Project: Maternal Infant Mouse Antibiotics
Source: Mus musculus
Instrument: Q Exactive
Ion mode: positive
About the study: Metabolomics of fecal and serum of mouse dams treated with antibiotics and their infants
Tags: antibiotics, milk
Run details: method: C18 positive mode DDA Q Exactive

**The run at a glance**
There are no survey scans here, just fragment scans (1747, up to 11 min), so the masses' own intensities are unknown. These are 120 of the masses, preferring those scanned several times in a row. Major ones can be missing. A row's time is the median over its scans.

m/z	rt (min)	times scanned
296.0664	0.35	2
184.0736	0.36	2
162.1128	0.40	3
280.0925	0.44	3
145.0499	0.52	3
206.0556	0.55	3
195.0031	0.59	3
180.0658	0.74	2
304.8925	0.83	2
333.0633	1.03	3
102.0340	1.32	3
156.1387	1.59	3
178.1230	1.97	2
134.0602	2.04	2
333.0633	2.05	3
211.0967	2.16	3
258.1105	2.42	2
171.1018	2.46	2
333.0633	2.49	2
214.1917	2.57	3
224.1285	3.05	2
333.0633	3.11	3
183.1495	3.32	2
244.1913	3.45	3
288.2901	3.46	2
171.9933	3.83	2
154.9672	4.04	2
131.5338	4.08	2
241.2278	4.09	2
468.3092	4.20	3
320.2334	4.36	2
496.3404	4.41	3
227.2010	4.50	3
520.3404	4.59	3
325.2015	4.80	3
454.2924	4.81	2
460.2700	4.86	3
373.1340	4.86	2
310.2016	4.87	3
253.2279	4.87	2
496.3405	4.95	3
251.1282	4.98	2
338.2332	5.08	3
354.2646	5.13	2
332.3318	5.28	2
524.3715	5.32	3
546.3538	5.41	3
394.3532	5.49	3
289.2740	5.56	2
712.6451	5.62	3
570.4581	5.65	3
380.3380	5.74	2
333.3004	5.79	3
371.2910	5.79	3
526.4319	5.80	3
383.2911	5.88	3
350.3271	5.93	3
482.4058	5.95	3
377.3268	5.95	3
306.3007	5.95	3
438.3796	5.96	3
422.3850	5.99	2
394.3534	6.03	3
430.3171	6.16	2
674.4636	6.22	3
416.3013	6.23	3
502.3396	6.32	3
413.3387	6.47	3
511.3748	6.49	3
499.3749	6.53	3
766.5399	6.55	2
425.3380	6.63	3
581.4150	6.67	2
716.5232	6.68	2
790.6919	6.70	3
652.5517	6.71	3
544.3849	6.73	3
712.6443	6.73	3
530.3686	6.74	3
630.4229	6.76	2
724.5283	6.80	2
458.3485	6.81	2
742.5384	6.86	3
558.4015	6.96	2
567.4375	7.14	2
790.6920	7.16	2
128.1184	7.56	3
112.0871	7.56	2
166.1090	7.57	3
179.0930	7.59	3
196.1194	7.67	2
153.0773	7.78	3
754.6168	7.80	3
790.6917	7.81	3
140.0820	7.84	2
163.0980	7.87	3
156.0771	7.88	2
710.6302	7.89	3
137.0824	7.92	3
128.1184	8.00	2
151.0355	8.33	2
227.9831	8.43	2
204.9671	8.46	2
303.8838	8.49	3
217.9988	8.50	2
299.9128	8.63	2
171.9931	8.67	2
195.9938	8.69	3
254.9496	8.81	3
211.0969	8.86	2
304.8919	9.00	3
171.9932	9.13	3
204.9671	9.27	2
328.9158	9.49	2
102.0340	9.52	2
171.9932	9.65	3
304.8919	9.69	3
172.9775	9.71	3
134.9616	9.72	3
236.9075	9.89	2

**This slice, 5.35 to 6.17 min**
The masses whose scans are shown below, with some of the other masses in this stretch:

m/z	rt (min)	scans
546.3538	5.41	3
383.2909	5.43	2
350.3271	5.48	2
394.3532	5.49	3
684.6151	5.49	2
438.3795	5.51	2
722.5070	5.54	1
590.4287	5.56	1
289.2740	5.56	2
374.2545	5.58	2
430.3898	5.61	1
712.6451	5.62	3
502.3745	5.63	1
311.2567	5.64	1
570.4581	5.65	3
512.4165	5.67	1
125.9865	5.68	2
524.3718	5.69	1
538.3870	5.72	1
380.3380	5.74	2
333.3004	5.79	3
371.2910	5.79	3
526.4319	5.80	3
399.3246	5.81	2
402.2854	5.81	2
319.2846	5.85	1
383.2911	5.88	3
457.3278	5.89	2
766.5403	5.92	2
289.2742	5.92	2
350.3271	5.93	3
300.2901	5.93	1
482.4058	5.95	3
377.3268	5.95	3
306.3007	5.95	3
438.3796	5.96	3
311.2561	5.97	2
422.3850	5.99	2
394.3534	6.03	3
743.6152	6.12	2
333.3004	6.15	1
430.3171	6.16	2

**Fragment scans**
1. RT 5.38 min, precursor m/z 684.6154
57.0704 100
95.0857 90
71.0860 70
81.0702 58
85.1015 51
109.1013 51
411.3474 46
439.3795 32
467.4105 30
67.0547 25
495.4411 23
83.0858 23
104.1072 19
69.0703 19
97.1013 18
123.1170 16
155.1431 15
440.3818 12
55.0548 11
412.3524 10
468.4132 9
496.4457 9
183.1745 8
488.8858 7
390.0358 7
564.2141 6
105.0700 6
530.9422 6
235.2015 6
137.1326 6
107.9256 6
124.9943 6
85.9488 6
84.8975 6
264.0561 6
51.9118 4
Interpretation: The ion is C41H82NO6+. (p = 1.00). Likely class: Glycerolipids.
Peak formulas, by exact mass:
  55.0548 C4H7+
  57.0704 C4H9+
  67.0547 C5H7+
  69.0703 C5H9+
  71.0860 C5H11+
  81.0702 C6H9+
  83.0858 C6H11+
  85.1015 C6H13+
  95.0857 C7H11+
  97.1013 C7H13+
  105.0700 C8H9+
  109.1013 C8H13+
  123.1170 C9H15+
  137.1326 C10H17+
  155.1431 C10H19O+
  183.1745 C12H23O+
  411.3474 C25H47O4+
  439.3795 C27H51O4+
  467.4105 C29H55O4+
  495.4411 C31H59O4+ (loss of C10H23NO2)

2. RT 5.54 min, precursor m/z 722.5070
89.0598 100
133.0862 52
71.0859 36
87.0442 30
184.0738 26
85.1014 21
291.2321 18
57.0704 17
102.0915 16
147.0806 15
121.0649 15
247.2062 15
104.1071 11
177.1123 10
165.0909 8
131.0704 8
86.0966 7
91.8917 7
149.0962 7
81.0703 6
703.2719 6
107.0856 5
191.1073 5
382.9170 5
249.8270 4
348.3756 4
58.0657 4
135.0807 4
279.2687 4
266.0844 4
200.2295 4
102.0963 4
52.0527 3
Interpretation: [M+NH4]+ of C37H68O12; a weak lead is CCCCCCCCCc1ccc(OCCOCCOCCOCCOCCOCCOCCOCCOCCOCCOCCO)cc1 or something close to it. (p = 0.52). Likely class: Phenol ethers.
Candidates for C37H68O12 [M+NH4]+, with the chance of each:
  CCCCCCCCCc1ccc(OCCOCCOCCOCCOCCOCCOCCOCCOCCOCCOCCO)cc1, p=0.37
  CCCCCCC(C)(C)c1ccc(OCCOCCOCCOCCOCCOCCOCCOCCOCCOCCOCCO)cc1, p=0.11
  CCC(C)CCC(CC)c1ccc(OCCOCCOCCOCCOCCOCCOCCOCCOCCOCCOCCO)cc1, p=0.06
  not listed, p=0.46
Peak formulas, by exact mass:
  57.0704 C4H9+
  71.0859 C5H11+
  81.0703 C6H9+
  85.1014 C6H13+
  87.0442 C4H7O2+
  89.0598 C4H9O2+
  107.0856 C8H11+
  121.0649 C8H9O+
  131.0704 C6H11O3+
  133.0862 C6H13O3+
  147.0806 C10H11O+
  149.0962 C10H13O+
  165.0909 C10H13O2+
  177.1123 C8H17O4+
  191.1073 C12H15O2+
  247.2062 C17H27O+
  291.2321 C19H31O2+

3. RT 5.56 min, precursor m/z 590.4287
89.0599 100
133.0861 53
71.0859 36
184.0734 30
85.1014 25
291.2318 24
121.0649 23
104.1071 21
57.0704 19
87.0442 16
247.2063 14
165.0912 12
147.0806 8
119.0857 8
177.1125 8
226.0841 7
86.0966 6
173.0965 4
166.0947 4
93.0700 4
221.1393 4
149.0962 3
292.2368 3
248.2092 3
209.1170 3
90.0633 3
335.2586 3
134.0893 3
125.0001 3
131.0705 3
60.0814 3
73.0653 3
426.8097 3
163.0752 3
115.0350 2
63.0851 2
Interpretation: The ion is C31H60NO9+. (p = 0.90).
Peak formulas, by exact mass:
  57.0704 C4H9+
  71.0859 C5H11+
  85.1014 C6H13+
  87.0442 C4H7O2+
  119.0857 C9H11+
  121.0649 C8H9O+
  147.0806 C10H11O+
  165.0912 C10H13O2+
  173.0965 C12H13O+
  247.2063 C17H27O+
  291.2318 C19H31O2+

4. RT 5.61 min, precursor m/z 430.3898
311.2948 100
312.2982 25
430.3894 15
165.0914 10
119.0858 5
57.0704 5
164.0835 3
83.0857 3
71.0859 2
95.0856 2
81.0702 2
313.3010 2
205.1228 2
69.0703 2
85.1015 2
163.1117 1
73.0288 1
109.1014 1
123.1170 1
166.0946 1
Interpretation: The ion is C25H52NO4+. (p = 0.99).
Peak formulas, by exact mass:
  57.0704 C4H9+
  119.0858 C9H11+
  165.0914 C10H13O2+
  311.2948 C20H39O2+ (loss of C5H13NO2)
  430.3894 C25H52NO4+ precursor

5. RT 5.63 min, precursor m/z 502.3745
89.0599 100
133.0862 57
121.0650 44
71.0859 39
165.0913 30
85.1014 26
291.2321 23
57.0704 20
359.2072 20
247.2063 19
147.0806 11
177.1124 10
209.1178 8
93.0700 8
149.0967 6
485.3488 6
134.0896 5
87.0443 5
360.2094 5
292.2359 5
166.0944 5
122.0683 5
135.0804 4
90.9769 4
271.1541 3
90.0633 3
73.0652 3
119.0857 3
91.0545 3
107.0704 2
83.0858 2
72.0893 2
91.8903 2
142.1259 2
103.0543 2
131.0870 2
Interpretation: The ion is C27H52NO7+. (p = 1.00). Likely class: Benzene and substituted derivatives.
Peak formulas, by exact mass:
  57.0704 C4H9+
  71.0859 C5H11+
  85.1014 C6H13+
  87.0443 C4H7O2+
  93.0700 C7H9+
  121.0650 C8H9O+
  147.0806 C10H11O+
  149.0967 C10H13O+
  165.0913 C10H13O2+
  209.1178 C12H17O3+
  247.2063 C17H27O+
  359.2072 C18H31O7+ (loss of C9H21N)
  485.3488 C27H49O7+ (loss of NH3)

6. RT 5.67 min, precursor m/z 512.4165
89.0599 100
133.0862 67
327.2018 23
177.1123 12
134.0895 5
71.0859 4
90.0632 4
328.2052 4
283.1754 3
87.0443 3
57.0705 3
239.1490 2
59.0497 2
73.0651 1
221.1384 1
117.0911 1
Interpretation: Ion C26H58NO8+, likely [M+NH4]+ of C26H54O8; structure open. (p = 0.96). Likely class: Organooxygen compounds.
Peak formulas, by exact mass:
  89.0599 C4H9O2+
  133.0862 C6H13O3+
  177.1123 C8H17O4+
  327.2018 C14H31O8+ (loss of C12H27N)

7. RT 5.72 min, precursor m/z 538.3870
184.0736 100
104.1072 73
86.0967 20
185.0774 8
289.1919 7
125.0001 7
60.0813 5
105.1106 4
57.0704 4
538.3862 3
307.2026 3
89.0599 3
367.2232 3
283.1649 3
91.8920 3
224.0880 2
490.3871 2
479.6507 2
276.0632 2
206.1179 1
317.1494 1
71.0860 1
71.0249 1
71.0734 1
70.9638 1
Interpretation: Fragments are those of a lysophosphatidylcholine. Mass fits LPC 19:0, C27H56NO7P, as [M+H]+.
Peak formulas, by exact mass:
  60.0813 C3H10N+
  86.0967 C5H12N+
  104.1072 C5H14NO+
  125.0001 C2H6O4P+
  184.0736 C5H15NO4P+
  538.3862 C27H57NO7P+ precursor

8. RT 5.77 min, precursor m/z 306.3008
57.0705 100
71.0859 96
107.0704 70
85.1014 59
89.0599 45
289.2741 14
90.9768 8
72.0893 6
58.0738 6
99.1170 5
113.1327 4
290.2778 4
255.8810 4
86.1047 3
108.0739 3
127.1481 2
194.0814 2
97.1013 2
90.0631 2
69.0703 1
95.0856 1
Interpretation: Ion C17H40NO3+, likely [M+NH4]+ of C17H36O3; structure open. (p = 0.98). Likely class: Organooxygen compounds.
Candidates for C17H36O3 [M+NH4]+, with the chance of each:
  2-(2-tridecoxyethoxy)ethanol, CCCCCCCCCCCCCOCCOCCO, p=0.17
  not listed, p=0.83
Peak formulas, by exact mass:
  57.0705 C4H9+
  71.0859 C5H11+
  85.1014 C6H13+
  99.1170 C7H15+
  107.0704 C4H11O3+ (loss of C13H29N)
  113.1327 C8H17+
  289.2741 C17H37O3+ (loss of NH3)

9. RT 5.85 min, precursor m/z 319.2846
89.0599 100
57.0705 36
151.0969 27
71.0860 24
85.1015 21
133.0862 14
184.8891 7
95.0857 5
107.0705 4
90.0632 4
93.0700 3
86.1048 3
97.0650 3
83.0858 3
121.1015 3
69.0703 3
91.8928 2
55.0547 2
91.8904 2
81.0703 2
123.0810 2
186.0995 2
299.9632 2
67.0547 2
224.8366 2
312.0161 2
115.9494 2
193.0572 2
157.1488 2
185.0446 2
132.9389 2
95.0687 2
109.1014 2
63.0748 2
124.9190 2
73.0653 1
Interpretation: Neutral formula C18H38O4 ([M+H]+); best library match Triethylene Glycol Monododecyl Ether, SMILES CCCCCCCCCCCCOCCOCCOCCO. The spectrum does not place double bonds or branches.
Peak formulas, by exact mass:
  57.0705 C4H9+
  71.0860 C5H11+
  73.0653 C4H9O+
  85.1015 C6H13+
  107.0705 C4H11O3+
  151.0969 C6H15O4+ (loss of C12H24)

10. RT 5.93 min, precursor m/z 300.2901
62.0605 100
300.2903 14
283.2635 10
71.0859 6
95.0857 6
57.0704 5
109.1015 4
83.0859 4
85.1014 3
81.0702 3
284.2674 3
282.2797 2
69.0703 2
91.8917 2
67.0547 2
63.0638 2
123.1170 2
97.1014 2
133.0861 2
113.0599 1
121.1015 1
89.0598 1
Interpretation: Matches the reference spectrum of Palmitoylethanolamide. Formula C18H37NO2, ion [M+H]+, structure CCCCCCCCCCCCCCCC(=O)NCCO. Chain, branch and double-bond positions are not determined. Compound class: Carboximidic acids and derivatives.
Peak formulas, by exact mass:
  57.0704 C4H9+
  62.0605 C2H8NO+
  69.0703 C5H9+
  71.0859 C5H11+
  81.0702 C6H9+
  83.0859 C6H11+
  85.1014 C6H13+
  95.0857 C7H11+
  97.1014 C7H13+
  109.1015 C8H13+
  123.1170 C9H15+
  282.2797 C18H36NO+ (loss of H2O)
  283.2635 C18H35O2+ (loss of NH3)
  300.2903 C18H38NO2+ precursor

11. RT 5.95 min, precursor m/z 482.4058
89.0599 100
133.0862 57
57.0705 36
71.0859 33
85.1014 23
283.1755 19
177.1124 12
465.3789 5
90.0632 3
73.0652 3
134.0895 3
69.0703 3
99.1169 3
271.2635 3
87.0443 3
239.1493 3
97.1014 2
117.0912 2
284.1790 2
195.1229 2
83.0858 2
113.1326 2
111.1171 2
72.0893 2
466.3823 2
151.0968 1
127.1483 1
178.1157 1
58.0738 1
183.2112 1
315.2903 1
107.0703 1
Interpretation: Ion C25H56NO7+, likely [M+NH4]+ of C25H52O7; structure open. (p = 1.00). Likely class: Organooxygen compounds.
Peak formulas, by exact mass:
  57.0705 C4H9+
  71.0859 C5H11+
  85.1014 C6H13+
  283.1755 C12H27O7+ (loss of C13H29N)
  465.3789 C25H53O7+ (loss of NH3)

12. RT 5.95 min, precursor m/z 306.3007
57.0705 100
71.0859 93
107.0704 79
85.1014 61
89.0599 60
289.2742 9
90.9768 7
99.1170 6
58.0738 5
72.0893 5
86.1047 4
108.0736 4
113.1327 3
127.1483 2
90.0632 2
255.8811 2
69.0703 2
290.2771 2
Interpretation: Ion C17H40NO3+, likely [M+NH4]+ of C17H36O3; structure open. (p = 0.98). Likely class: Organooxygen compounds.
Candidates for C17H36O3 [M+NH4]+, with the chance of each:
  2-(2-tridecoxyethoxy)ethanol, CCCCCCCCCCCCCOCCOCCO, p=0.17
  not listed, p=0.83
Peak formulas, by exact mass:
  57.0705 C4H9+
  71.0859 C5H11+
  85.1014 C6H13+
  99.1170 C7H15+
  107.0704 C4H11O3+ (loss of C13H29N)
  289.2742 C17H37O3+ (loss of NH3)

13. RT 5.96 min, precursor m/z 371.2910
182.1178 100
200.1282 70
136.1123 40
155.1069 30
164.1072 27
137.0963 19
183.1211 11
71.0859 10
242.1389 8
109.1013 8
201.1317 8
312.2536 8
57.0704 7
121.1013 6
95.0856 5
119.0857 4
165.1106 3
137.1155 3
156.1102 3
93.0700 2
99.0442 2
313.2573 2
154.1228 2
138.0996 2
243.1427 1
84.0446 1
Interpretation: Ion C20H39N2O4+, likely [M+NH4]+ of C20H35NO4; structure open. (p = 0.99). Likely class: Fatty Acyls.
Peak formulas, by exact mass:
  57.0704 C4H9+
  71.0859 C5H11+
  95.0856 C7H11+
  109.1013 C8H13+
  119.0857 C9H11+
  121.1013 C9H13+
  136.1123 C9H14N+
  137.0963 C9H13O+
  155.1069 C9H15O2+
  164.1072 C10H14NO+
  182.1178 C10H16NO2+ (loss of C10H23NO2)
  200.1282 C10H18NO3+ (loss of C10H21NO)
  242.1389 C12H20NO4+ (loss of C8H19N)
  312.2536 C18H34NO3+ (loss of C2H5NO)

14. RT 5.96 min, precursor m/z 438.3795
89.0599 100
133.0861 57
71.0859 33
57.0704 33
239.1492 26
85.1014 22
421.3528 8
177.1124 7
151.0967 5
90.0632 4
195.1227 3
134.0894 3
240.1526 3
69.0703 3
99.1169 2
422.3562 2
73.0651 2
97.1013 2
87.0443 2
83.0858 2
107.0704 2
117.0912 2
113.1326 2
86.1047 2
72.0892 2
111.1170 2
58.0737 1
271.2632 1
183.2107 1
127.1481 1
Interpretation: Ion C23H52NO6+, likely [M+NH4]+ of C23H48O6; structure open. (p = 0.99). Likely class: Organooxygen compounds.
Peak formulas, by exact mass:
  57.0704 C4H9+
  71.0859 C5H11+
  85.1014 C6H13+
  151.0967 C6H15O4+
  239.1492 C10H23O6+ (loss of C13H29N)
  421.3528 C23H49O6+ (loss of NH3)

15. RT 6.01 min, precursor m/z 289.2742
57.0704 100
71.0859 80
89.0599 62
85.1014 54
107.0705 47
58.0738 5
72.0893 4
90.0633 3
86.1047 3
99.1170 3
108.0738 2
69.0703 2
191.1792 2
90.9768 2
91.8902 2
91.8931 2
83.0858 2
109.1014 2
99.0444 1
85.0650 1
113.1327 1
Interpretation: This mass peaks at the same time as that of scan 8, and together they fit one molecule, C17H36O3, as [M+NH4]+ there and [M+H]+ here. That would make the ion C17H37O3+.
Candidates for C17H36O3 [M+H]+, with the chance of each:
  2-(2-tridecoxyethoxy)ethanol, CCCCCCCCCCCCCOCCOCCO, p=0.27
  not listed, p=0.73
Peak formulas, by exact mass:
  57.0704 C4H9+
  71.0859 C5H11+
  85.1014 C6H13+
  107.0705 C4H11O3+ (loss of C13H26)

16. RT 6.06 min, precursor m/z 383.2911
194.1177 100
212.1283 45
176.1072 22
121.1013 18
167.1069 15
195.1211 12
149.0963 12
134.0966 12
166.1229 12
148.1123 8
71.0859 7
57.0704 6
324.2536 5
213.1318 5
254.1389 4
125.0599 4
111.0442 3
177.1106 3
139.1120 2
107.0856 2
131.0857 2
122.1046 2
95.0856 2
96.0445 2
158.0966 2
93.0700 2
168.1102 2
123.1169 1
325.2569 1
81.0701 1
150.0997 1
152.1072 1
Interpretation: Ion C21H39N2O4+, likely [M+NH4]+ of C21H35NO4; structure open. (p = 0.98).
Peak formulas, by exact mass:
  57.0704 C4H9+
  71.0859 C5H11+
  121.1013 C9H13+
  134.0966 C9H12N+
  148.1123 C10H14N+
  149.0963 C10H13O+
  166.1229 C10H16NO+
  167.1069 C10H15O2+
  176.1072 C11H14NO+
  194.1177 C11H16NO2+ (loss of C10H23NO2)
  212.1283 C11H18NO3+ (loss of C10H21NO)
  324.2536 C19H34NO3+ (loss of C2H5NO)

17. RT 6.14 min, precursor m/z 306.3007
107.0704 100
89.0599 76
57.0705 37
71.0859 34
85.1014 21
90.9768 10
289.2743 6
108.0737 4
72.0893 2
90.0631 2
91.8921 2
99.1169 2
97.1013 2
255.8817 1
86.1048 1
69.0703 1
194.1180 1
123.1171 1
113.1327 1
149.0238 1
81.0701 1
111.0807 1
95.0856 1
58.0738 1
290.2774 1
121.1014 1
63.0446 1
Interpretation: Ion C17H40NO3+, likely [M+NH4]+ of C17H36O3; structure open. (p = 0.98). Likely class: Organooxygen compounds.
Candidates for C17H36O3 [M+NH4]+, with the chance of each:
  2-(2-tridecoxyethoxy)ethanol, CCCCCCCCCCCCCOCCOCCO, p=0.17
  not listed, p=0.83
Peak formulas, by exact mass:
  57.0705 C4H9+
  71.0859 C5H11+
  85.1014 C6H13+
  107.0704 C4H11O3+ (loss of C13H29N)
  289.2743 C17H37O3+ (loss of NH3)

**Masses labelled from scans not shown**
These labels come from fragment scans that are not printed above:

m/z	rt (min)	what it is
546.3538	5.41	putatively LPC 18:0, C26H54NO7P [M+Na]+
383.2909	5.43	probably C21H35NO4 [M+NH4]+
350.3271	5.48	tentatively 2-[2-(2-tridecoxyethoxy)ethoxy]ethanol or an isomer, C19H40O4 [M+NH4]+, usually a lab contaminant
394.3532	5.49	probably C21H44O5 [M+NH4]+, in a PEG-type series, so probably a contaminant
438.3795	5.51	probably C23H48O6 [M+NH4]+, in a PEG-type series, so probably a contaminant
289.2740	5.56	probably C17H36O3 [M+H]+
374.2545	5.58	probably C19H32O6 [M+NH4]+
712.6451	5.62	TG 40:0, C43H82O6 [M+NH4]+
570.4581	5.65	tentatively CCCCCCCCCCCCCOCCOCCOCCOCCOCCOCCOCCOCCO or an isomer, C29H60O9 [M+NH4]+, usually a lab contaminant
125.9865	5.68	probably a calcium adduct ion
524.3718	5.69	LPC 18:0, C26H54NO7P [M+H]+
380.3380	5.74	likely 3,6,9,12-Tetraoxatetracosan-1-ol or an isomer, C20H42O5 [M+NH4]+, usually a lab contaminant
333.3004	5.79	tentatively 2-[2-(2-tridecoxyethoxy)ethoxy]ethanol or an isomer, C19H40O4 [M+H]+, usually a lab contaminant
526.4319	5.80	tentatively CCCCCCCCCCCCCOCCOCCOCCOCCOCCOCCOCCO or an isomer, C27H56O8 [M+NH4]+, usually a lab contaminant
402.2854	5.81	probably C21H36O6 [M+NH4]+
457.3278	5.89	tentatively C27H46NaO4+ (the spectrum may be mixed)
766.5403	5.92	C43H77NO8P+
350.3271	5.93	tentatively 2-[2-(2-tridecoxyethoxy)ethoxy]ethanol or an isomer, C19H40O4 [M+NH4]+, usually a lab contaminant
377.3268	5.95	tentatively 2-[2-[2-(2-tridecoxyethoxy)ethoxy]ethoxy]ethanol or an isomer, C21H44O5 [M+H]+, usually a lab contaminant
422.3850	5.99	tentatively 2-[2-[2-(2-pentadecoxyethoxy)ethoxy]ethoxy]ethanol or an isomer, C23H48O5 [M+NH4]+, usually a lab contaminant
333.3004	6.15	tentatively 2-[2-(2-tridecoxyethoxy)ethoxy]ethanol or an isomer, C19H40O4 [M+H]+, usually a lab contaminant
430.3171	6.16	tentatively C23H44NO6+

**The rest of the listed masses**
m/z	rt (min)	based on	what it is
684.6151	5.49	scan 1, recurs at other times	C41H82NO6+ (perhaps background, or a peak's tail)
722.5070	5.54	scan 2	tentatively CCCCCCCCCc1ccc(OCCOCCOCCOCCOCCOCCOCCOCCOCCOCCOCCO)cc1 or an isomer, C37H68O12 [M+NH4]+, usually a lab contaminant
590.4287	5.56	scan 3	C31H60NO9+, in a PEG-type series, so probably a contaminant
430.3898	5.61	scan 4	C25H52NO4+
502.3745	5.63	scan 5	C27H52NO7+, in a PEG-type series, so probably a contaminant
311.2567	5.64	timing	probably [M+Na]+ of the molecule that gives 289.2740 (C17H36O3)
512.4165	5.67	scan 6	probably C26H54O8 [M+NH4]+, in a PEG-type series, so probably a contaminant
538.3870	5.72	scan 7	LPC 19:0, C27H56NO7P [M+H]+
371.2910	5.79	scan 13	probably C20H35NO4 [M+NH4]+
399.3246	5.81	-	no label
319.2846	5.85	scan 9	putatively Triethylene Glycol Monododecyl Ether or an isomer, C18H38O4 [M+H]+, usually a lab contaminant
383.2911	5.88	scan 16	probably C21H35NO4 [M+NH4]+
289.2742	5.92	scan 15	probably C17H36O3 [M+H]+
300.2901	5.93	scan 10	putatively Palmitoylethanolamide or an isomer, C18H37NO2 [M+H]+
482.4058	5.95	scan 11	probably C25H52O7 [M+NH4]+, in a PEG-type series, so probably a contaminant
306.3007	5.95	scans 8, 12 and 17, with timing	probably [M+NH4]+ of the molecule that gives 289.2742 (C17H36O3)
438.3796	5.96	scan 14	probably C23H48O6 [M+NH4]+, in a PEG-type series, so probably a contaminant
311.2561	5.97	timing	probably [M+Na]+ of the molecule that gives 289.2742 (C17H36O3)
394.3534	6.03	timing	probably [M+NH4]+ of the molecule that gives 377.3268 (C21H44O5), usually a lab contaminant
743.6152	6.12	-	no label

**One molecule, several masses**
- At 5.56 min, 2 masses probably come from one molecule, C17H36O3: 289.2740 [M+H]+ and 311.2567 [M+Na]+.
- At 5.92 min, 3 masses probably come from one molecule, C17H36O3: 289.2742 [M+H]+, 311.2561 [M+Na]+ and 306.3007 [M+NH4]+.
- At 5.95 min, 2 masses probably come from one molecule, tentatively 2-[2-[2-(2-tridecoxyethoxy)ethoxy]ethoxy]ethanol or an isomer (C21H44O5), usually a lab contaminant: 377.3268 [M+H]+ and 394.3534 [M+NH4]+.